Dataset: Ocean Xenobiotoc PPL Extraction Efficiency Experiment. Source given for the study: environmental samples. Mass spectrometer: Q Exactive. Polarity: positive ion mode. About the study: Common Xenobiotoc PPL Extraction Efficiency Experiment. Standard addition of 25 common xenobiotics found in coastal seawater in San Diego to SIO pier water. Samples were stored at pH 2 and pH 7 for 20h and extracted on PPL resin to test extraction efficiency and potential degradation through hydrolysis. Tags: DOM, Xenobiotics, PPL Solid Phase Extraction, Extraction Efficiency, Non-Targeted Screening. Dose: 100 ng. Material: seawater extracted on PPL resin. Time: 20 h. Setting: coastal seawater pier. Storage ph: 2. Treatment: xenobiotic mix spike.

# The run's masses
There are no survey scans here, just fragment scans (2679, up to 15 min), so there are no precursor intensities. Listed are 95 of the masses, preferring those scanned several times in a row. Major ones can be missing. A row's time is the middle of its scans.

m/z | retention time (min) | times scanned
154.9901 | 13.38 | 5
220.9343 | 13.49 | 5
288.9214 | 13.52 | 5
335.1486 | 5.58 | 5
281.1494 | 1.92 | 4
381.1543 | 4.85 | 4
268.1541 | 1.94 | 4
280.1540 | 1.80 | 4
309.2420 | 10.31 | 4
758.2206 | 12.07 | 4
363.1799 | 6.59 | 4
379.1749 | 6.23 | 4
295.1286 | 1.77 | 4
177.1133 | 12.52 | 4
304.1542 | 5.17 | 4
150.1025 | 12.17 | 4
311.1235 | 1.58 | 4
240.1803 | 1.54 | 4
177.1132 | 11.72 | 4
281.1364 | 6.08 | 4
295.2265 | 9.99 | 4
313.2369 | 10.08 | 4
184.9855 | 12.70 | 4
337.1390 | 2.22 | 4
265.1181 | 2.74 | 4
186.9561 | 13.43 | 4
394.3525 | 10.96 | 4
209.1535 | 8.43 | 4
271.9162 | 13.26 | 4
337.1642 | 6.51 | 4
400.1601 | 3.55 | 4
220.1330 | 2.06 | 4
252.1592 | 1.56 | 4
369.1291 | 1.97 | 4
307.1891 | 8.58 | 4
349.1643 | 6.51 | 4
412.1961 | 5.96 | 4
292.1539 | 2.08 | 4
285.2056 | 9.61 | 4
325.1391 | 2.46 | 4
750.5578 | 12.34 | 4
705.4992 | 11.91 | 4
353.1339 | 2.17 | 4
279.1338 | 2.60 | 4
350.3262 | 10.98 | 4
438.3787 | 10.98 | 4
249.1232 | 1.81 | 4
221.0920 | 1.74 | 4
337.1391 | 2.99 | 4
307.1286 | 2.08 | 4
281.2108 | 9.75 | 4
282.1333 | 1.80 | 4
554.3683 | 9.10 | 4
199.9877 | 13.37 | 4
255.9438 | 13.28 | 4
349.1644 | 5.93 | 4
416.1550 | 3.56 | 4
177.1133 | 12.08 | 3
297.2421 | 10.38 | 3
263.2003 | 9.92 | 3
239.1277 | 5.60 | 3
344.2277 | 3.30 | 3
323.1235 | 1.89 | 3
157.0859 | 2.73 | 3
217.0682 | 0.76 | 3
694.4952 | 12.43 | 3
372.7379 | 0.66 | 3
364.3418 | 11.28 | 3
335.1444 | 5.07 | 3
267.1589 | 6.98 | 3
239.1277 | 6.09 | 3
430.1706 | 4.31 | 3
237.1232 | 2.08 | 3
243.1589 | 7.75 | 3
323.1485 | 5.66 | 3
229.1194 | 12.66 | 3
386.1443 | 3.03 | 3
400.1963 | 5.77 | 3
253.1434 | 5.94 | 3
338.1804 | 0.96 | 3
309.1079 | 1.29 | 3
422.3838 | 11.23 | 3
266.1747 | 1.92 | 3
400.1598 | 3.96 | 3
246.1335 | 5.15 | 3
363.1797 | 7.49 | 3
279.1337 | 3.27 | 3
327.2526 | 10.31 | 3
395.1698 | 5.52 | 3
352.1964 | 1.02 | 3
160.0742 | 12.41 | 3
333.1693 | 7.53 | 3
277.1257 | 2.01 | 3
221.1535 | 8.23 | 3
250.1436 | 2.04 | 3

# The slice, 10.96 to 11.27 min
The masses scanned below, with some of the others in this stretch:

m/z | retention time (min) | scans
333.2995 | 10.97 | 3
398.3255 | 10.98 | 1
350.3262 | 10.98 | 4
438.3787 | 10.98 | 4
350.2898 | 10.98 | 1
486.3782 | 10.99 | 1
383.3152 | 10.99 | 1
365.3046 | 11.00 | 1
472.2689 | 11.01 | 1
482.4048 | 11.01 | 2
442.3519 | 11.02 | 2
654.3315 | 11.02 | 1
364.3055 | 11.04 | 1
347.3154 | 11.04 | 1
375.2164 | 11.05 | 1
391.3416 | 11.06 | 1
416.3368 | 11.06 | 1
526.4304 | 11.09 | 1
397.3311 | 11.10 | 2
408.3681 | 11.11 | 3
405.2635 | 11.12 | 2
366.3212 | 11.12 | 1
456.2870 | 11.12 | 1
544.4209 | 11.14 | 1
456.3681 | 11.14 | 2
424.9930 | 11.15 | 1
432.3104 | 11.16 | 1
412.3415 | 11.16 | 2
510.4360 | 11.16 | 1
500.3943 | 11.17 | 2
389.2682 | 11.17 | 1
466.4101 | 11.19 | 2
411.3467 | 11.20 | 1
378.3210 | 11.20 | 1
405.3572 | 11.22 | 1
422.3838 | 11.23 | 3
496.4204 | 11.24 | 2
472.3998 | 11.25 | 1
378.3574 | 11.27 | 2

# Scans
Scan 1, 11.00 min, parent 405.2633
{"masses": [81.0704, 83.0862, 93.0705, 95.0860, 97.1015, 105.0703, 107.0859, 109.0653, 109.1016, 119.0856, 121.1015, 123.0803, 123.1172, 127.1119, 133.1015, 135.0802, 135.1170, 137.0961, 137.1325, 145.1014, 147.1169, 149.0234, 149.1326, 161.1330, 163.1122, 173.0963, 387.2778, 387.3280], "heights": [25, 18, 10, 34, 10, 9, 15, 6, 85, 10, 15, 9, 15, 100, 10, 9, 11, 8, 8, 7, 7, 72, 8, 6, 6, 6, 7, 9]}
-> Assigned product ions: 149.0234 C8H5O3+, 127.1119 C8H15O+, 109.1016 C8H13+. C24H37O5+; most likely C24H36O5 as [M+H]+. No structure assigned.

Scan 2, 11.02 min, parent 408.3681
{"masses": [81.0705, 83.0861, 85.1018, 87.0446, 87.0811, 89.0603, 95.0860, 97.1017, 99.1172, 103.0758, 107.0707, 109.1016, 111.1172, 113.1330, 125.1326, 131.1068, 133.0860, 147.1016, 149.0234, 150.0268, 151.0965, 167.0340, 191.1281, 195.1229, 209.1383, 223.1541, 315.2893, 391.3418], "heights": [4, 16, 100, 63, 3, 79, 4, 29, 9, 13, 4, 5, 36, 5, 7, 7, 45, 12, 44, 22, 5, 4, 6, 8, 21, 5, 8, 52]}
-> [M+NH4]+ of C22H46O5; a weak lead is 2-[2-[2-(2-tetradecoxyethoxy)ethoxy]ethoxy]ethanol, CCCCCCCCCCCCCCOCCOCCOCCOCCO or something close to it. Likely class: Organooxygen compounds.
Possible structures for C22H46O5 [M+NH4]+ (probability): 2-[2-[2-(2-tetradecoxyethoxy)ethoxy]ethoxy]ethanol, CCCCCCCCCCCCCCOCCOCCOCCOCCO 5% | 1-[2-[2-[2-(2-methoxyethoxy)ethoxy]ethoxy]ethoxy]tridecane, CCCCCCCCCCCCCOCCOCCOCCOCCOC 4% | CCCCCCCCCCCCCOCCCOCCOCCOCCO (in silico) 3% | not listed 88%

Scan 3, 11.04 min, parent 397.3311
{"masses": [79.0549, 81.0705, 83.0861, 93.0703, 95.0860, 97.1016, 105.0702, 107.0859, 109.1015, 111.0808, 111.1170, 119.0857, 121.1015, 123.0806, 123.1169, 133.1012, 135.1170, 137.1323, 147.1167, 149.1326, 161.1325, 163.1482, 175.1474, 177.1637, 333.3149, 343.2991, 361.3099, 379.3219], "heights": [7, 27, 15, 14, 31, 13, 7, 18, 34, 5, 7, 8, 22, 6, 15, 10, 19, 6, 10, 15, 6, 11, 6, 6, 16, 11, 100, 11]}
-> The ion is C24H45O4+.

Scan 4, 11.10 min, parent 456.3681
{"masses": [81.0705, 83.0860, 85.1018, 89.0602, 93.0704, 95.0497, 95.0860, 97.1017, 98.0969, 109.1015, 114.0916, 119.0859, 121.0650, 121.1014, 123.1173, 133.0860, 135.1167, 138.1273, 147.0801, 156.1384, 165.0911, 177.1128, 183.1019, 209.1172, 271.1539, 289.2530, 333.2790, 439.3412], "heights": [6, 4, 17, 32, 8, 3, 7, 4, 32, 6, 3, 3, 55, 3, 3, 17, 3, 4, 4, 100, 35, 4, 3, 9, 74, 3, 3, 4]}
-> Fragments: 271.1539 C14H23O5+, 165.0911 C10H13O2+, 156.1384 C9H18NO+, 121.0650 C8H9O+. The ion is C26H50NO5+.

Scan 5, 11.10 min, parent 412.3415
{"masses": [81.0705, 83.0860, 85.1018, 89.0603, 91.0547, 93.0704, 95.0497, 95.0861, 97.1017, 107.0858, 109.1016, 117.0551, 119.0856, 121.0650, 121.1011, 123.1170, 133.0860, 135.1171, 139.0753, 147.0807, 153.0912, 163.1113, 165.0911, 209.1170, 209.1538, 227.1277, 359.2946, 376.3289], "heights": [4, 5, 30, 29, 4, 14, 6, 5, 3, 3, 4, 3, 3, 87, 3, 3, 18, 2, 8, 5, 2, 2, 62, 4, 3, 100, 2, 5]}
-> Peaks explained: 227.1277 C12H19O4+, 165.0911 C10H13O2+, 121.0650 C8H9O+, 85.1018 C6H13+. C24H46NO4+; most likely C24H42O4 as [M+NH4]+. No structure assigned.
Possible structures for C24H42O4 [M+NH4]+ (probability): 2-[2-(2-dodecoxyethoxy)ethoxy]ethoxybenzene, CCCCCCCCCCCCOCCOCCOCCOc1ccccc1 16% | not listed 84%

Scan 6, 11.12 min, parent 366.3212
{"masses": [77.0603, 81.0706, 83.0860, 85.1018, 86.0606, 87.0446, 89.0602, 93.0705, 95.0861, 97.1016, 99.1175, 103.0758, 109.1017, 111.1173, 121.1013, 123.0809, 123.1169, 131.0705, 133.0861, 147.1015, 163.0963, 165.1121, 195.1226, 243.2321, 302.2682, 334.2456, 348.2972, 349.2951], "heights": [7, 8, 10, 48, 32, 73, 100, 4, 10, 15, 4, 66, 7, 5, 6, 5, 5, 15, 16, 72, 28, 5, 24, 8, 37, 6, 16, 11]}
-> Fragments: 147.1015 C7H15O3+, 87.0446 C4H7O2+. The ion is C19H44NO5+. Likely class: Organooxygen compounds.

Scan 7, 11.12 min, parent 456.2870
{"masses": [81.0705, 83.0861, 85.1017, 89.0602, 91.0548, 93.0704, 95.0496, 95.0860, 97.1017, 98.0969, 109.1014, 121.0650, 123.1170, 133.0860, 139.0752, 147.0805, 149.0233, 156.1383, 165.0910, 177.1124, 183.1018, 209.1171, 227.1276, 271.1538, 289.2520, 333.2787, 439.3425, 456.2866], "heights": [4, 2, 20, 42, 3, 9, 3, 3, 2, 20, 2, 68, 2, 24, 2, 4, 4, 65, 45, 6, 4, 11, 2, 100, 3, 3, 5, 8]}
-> By mass alone: 156.1383 C9H18NO+, 133.0860 C6H13O3+, 121.0650 C8H9O+, 89.0602 C4H9O2+, 85.1017 C6H13+.

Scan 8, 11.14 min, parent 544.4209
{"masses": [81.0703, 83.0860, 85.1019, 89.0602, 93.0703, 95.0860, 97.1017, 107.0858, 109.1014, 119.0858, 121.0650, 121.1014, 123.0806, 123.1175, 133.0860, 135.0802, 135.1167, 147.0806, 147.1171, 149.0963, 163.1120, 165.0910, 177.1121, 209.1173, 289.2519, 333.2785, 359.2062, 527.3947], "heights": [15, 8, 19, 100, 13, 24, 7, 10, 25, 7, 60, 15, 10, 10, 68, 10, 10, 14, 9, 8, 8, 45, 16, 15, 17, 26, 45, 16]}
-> Peaks explained: 165.0910 C10H13O2+, 121.0650 C8H9O+, 109.1014 C8H13+, 95.0860 C7H11+. C30H58NO7+; most likely C30H54O7 as [M+NH4]+. No structure assigned. Likely class: Benzene and substituted derivatives.

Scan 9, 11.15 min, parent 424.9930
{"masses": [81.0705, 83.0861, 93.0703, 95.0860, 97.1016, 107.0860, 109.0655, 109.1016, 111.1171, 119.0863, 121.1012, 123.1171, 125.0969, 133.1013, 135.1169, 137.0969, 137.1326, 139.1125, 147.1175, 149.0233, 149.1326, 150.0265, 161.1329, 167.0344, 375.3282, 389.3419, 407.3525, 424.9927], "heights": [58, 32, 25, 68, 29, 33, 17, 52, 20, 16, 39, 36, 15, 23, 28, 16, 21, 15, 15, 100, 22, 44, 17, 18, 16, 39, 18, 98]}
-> By mass alone: 149.0233 C8H5O3+, 123.1171 C9H15+, 109.1016 C8H13+, 95.0860 C7H11+, 81.0705 C6H9+.

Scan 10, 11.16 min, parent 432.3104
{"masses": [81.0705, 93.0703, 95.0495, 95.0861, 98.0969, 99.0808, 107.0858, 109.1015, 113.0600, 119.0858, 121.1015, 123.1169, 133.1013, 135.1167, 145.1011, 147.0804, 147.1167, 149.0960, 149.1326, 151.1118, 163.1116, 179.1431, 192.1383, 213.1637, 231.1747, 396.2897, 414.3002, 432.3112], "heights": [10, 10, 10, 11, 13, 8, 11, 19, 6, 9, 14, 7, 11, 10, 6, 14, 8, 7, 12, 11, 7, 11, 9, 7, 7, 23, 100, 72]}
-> The ion is C26H42NO4+.

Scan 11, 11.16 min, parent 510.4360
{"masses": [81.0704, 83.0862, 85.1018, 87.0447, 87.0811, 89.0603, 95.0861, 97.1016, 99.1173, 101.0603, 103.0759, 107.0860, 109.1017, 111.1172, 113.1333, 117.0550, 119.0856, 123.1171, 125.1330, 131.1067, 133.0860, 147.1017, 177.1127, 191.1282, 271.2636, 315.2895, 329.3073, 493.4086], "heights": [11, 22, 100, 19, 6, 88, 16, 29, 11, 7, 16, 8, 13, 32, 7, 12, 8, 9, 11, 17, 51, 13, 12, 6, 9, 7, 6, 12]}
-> Assigned ions: 131.1067 C7H15O2+, 111.1172 C8H15+, 97.1016 C7H13+, 87.0447 C4H7O2+, 85.1018 C6H13+, 83.0862 C6H11+. C27H60NO7+; most likely C27H56O7 as [M+NH4]+. No structure assigned. Likely class: Organooxygen compounds.

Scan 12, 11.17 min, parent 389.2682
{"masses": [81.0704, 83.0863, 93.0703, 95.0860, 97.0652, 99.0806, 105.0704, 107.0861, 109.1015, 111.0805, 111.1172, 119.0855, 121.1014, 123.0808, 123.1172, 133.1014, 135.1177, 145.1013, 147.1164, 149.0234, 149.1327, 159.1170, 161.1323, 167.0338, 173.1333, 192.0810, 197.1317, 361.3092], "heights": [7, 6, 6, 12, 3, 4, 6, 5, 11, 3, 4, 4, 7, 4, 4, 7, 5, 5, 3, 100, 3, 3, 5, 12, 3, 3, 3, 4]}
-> Tentative composition C24H37O4+. Another ion of the same compound would help confirm this.

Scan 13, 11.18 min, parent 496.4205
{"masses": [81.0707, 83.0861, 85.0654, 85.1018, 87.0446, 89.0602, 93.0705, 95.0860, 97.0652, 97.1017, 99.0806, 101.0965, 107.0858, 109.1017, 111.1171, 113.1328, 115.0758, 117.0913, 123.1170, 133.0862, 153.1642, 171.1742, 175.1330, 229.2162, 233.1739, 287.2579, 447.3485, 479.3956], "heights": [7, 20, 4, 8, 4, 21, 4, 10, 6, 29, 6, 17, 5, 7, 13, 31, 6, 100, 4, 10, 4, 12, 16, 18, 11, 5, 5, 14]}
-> Assigned product ions: 117.0913 C6H13O2+, 113.1328 C8H17+. C26H58NO7+; most likely C26H54O7 as [M+NH4]+. No structure assigned. Likely class: Organooxygen compounds.
Possible structures for C26H54O7 [M+NH4]+ (probability): CCCCCCCCOCC(C)OCC(C)OCC(C)OCC(C)OCC(C)OCC(C)O (in silico) 14% | CCCCCCCCOC(C)COC(C)COC(C)COC(C)COC(C)COC(C)CO 7% | not listed 79%

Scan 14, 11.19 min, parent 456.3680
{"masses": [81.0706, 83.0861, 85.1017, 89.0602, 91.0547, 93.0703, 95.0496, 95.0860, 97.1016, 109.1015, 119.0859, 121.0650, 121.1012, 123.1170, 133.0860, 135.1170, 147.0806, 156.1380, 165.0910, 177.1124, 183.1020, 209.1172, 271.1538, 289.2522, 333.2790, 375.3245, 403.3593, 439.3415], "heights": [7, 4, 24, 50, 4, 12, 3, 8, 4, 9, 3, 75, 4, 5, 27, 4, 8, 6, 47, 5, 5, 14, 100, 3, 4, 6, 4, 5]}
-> Assigned product ions: 271.1538 C14H23O5+, 209.1172 C12H17O3+, 165.0910 C10H13O2+, 121.0650 C8H9O+, 93.0703 C7H9+, 85.1017 C6H13+. C26H50NO5+; most likely C26H46O5 as [M+NH4]+. No structure assigned.

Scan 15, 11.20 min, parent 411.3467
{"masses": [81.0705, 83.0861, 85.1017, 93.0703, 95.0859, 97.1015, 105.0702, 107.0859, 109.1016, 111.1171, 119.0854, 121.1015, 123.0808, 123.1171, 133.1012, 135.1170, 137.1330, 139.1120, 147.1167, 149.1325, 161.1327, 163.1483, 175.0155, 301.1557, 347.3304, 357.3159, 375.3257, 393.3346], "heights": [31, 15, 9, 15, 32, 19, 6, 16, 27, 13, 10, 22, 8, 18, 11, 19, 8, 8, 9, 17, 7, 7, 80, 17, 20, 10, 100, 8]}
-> Fragments: 375.3257 C25H43O2+, 135.1170 C10H15+, 109.1016 C8H13+, 97.1015 C7H13+, 95.0859 C7H11+, 81.0705 C6H9+. The ion is C25H47O4+.

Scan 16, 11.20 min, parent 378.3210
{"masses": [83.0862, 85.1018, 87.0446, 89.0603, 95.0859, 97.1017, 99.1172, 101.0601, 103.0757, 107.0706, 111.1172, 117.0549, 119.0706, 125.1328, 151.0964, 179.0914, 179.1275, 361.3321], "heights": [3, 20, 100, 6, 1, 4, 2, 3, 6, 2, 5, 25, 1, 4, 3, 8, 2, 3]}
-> Fragment formulas: 179.0914 C7H15O5+, 117.0549 C5H9O3+, 111.1172 C8H15+, 103.0757 C5H11O2+, 87.0446 C4H7O2+, 85.1018 C6H13+. C20H44NO5+; most likely C20H40O5 as [M+NH4]+. No structure assigned.
Possible structures for C20H40O5 [M+NH4]+ (probability): 2-[2-(2-dodecoxyethoxy)ethoxy]ethyl acetate, CCCCCCCCCCCCOCCOCCOCCOC(C)=O 7% | methyl 3-[2-(2-dodecoxyethoxy)ethoxy]propanoate, CCCCCCCCCCCCOCCOCCOCCC(=O)OC 4% | not listed 89%

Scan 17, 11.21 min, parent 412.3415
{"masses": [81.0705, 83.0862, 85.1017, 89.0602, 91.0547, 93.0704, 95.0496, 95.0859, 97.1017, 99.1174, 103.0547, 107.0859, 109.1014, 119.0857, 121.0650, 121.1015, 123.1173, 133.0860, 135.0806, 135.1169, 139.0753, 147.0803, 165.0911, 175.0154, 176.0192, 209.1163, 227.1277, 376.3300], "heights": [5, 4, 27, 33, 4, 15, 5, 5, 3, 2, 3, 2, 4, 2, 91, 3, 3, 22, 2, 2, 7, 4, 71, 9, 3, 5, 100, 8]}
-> Fragments: 227.1277 C12H19O4+, 165.0911 C10H13O2+, 121.0650 C8H9O+, 85.1017 C6H13+. C24H46NO4+; most likely C24H42O4 as [M+NH4]+. No structure assigned.
Possible structures for C24H42O4 [M+NH4]+ (probability): 2-[2-(2-dodecoxyethoxy)ethoxy]ethoxybenzene, CCCCCCCCCCCCOCCOCCOCCOc1ccccc1 26% | not listed 74%

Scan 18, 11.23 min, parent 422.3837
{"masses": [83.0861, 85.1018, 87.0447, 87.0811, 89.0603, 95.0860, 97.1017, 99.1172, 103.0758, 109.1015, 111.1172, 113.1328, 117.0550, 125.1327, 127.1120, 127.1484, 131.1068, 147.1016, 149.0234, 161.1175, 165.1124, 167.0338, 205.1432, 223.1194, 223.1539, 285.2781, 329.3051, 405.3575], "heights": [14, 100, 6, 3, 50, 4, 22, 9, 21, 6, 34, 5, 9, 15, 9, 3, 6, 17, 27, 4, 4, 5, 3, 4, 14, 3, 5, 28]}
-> Fragments: 405.3575 C23H49O5+, 111.1172 C8H15+, 97.1017 C7H13+, 85.1018 C6H13+. C23H52NO5+; most likely C23H48O5 as [M+NH4]+. No structure assigned. Likely class: Organooxygen compounds.
Possible structures for C23H48O5 [M+NH4]+ (probability): CCCCCCCCCCCCCOCC(C)OCC(C)OCCOCCO 19% | not listed 81%

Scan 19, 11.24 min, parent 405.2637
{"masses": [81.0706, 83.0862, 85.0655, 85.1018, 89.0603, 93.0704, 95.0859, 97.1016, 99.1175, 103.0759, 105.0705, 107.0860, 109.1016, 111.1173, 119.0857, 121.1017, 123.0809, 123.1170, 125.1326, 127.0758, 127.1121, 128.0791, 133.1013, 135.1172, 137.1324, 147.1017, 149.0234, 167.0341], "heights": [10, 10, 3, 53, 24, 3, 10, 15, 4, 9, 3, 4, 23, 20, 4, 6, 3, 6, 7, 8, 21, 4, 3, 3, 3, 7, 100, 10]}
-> Fragment formulas: 149.0234 C8H5O3+, 127.1121 C8H15O+, 109.1016 C8H13+, 85.1018 C6H13+. Tentative composition C24H37O5+.

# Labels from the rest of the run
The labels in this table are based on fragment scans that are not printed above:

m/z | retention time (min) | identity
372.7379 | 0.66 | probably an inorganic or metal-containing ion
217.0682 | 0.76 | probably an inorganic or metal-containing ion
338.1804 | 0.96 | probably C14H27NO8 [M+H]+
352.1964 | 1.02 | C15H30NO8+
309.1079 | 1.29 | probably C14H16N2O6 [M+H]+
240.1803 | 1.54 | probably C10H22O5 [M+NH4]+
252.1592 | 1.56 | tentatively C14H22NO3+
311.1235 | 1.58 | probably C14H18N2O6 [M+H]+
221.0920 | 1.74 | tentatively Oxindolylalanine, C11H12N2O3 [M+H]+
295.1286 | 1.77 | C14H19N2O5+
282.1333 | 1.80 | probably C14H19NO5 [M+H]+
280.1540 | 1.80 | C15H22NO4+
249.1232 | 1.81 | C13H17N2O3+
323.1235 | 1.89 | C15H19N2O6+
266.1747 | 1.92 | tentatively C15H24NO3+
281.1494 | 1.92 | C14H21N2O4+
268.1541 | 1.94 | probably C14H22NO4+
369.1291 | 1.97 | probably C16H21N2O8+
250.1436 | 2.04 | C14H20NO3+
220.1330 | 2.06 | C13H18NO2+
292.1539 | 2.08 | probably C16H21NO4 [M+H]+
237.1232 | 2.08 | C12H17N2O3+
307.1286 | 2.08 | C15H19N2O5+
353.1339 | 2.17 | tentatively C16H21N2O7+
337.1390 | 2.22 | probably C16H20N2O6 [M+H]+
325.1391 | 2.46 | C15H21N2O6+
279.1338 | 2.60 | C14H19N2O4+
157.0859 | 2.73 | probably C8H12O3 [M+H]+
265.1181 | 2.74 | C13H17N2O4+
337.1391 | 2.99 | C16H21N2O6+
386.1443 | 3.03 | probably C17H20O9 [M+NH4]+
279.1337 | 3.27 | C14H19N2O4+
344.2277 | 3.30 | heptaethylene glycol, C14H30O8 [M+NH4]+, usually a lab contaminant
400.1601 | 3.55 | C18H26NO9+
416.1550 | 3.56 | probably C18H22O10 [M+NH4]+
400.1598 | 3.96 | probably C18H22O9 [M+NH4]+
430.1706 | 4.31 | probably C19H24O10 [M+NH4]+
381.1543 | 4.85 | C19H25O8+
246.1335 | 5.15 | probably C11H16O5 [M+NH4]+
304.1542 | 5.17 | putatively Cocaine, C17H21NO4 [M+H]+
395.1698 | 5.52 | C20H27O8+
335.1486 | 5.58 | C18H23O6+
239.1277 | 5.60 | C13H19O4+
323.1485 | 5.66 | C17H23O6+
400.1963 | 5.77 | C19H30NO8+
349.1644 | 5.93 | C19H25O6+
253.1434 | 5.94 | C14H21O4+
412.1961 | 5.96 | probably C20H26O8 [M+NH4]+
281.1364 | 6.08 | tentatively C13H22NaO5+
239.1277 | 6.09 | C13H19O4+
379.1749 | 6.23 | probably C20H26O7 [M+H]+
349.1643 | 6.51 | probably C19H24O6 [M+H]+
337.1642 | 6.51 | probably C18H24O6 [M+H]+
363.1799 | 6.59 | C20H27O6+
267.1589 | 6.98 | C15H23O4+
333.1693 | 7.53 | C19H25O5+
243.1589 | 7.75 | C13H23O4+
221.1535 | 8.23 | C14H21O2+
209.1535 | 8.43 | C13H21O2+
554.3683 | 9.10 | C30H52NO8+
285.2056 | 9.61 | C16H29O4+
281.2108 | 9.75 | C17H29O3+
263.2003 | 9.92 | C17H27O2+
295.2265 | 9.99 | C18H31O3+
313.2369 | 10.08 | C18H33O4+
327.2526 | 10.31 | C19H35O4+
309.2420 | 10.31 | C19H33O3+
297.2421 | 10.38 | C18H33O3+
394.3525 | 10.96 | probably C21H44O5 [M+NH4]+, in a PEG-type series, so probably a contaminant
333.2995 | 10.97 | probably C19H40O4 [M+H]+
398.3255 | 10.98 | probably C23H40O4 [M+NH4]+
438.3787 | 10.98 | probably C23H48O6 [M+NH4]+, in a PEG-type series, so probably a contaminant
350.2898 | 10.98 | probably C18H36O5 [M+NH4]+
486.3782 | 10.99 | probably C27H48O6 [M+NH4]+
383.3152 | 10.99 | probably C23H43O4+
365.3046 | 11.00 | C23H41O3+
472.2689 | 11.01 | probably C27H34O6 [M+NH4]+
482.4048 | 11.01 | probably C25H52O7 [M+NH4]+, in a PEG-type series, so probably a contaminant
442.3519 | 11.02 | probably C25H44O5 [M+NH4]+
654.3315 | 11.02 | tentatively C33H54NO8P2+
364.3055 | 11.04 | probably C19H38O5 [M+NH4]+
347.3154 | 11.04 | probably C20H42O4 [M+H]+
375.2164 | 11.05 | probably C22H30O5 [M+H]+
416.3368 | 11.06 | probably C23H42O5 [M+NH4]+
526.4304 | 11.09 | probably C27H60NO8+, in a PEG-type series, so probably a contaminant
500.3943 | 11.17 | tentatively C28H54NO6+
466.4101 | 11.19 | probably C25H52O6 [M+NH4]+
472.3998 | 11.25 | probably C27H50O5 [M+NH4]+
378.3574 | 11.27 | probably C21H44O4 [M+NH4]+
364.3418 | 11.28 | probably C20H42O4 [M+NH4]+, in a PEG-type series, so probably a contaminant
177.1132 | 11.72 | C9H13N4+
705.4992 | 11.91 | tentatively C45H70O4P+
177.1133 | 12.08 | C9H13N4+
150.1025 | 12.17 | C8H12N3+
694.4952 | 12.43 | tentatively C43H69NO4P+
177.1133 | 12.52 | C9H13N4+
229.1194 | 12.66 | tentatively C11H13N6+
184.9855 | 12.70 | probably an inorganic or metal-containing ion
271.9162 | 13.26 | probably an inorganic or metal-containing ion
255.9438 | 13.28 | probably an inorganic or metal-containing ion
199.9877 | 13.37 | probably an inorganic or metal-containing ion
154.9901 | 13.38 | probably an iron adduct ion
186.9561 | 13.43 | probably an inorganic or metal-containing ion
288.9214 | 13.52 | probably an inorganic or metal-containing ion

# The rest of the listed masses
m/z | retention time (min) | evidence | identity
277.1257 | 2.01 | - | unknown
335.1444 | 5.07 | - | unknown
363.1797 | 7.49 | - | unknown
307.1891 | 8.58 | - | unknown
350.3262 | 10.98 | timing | probably [M+NH4]+ of the molecule that gives 333.2995 (C19H40O4)
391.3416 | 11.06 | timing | probably [M+H]+ of the molecule that gives 408.3681 (C22H46O5), usually a lab contaminant
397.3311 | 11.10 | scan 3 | C24H45O4+
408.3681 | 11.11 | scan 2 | tentatively 2-[2-[2-(2-tetradecoxyethoxy)ethoxy]ethoxy]ethanol or an isomer, C22H46O5 [M+NH4]+, usually a lab contaminant
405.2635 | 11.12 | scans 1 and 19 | probably C24H36O5 [M+H]+
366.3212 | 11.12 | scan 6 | C19H44NO5+
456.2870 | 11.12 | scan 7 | unknown
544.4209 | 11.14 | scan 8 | probably C30H54O7 [M+NH4]+
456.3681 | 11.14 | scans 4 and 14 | probably C26H46O5 [M+NH4]+
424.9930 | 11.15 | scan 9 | unknown
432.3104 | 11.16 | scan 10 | C26H42NO4+
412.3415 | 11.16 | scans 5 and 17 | probably C24H42O4 [M+NH4]+
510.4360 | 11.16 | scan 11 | probably C27H56O7 [M+NH4]+
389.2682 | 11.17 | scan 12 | tentatively C24H37O4+
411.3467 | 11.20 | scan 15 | C25H47O4+
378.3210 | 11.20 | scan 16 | probably C20H40O5 [M+NH4]+
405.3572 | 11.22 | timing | probably [M+H]+ of the molecule that gives 422.3838 (C23H48O5)
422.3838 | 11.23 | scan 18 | probably C23H48O5 [M+NH4]+
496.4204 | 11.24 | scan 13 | probably C26H54O7 [M+NH4]+, in a PEG-type series, so probably a contaminant
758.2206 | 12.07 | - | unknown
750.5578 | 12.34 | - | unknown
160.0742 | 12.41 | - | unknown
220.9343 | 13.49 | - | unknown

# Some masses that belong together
- At 10.97 min, 2 masses probably come from one molecule, C19H40O4: 333.2995 [M+H]+ and 350.3262 [M+NH4]+.
- At 11.11 min, 2 masses probably come from one molecule, tentatively 2-[2-[2-(2-tetradecoxyethoxy)ethoxy]ethoxy]ethanol or an isomer (C22H46O5), usually a lab contaminant: 408.3681 [M+NH4]+ and 391.3416 [M+H]+.
- At 11.23 min, 2 masses probably come from one molecule, C23H48O5: 422.3838 [M+NH4]+ and 405.3572 [M+H]+.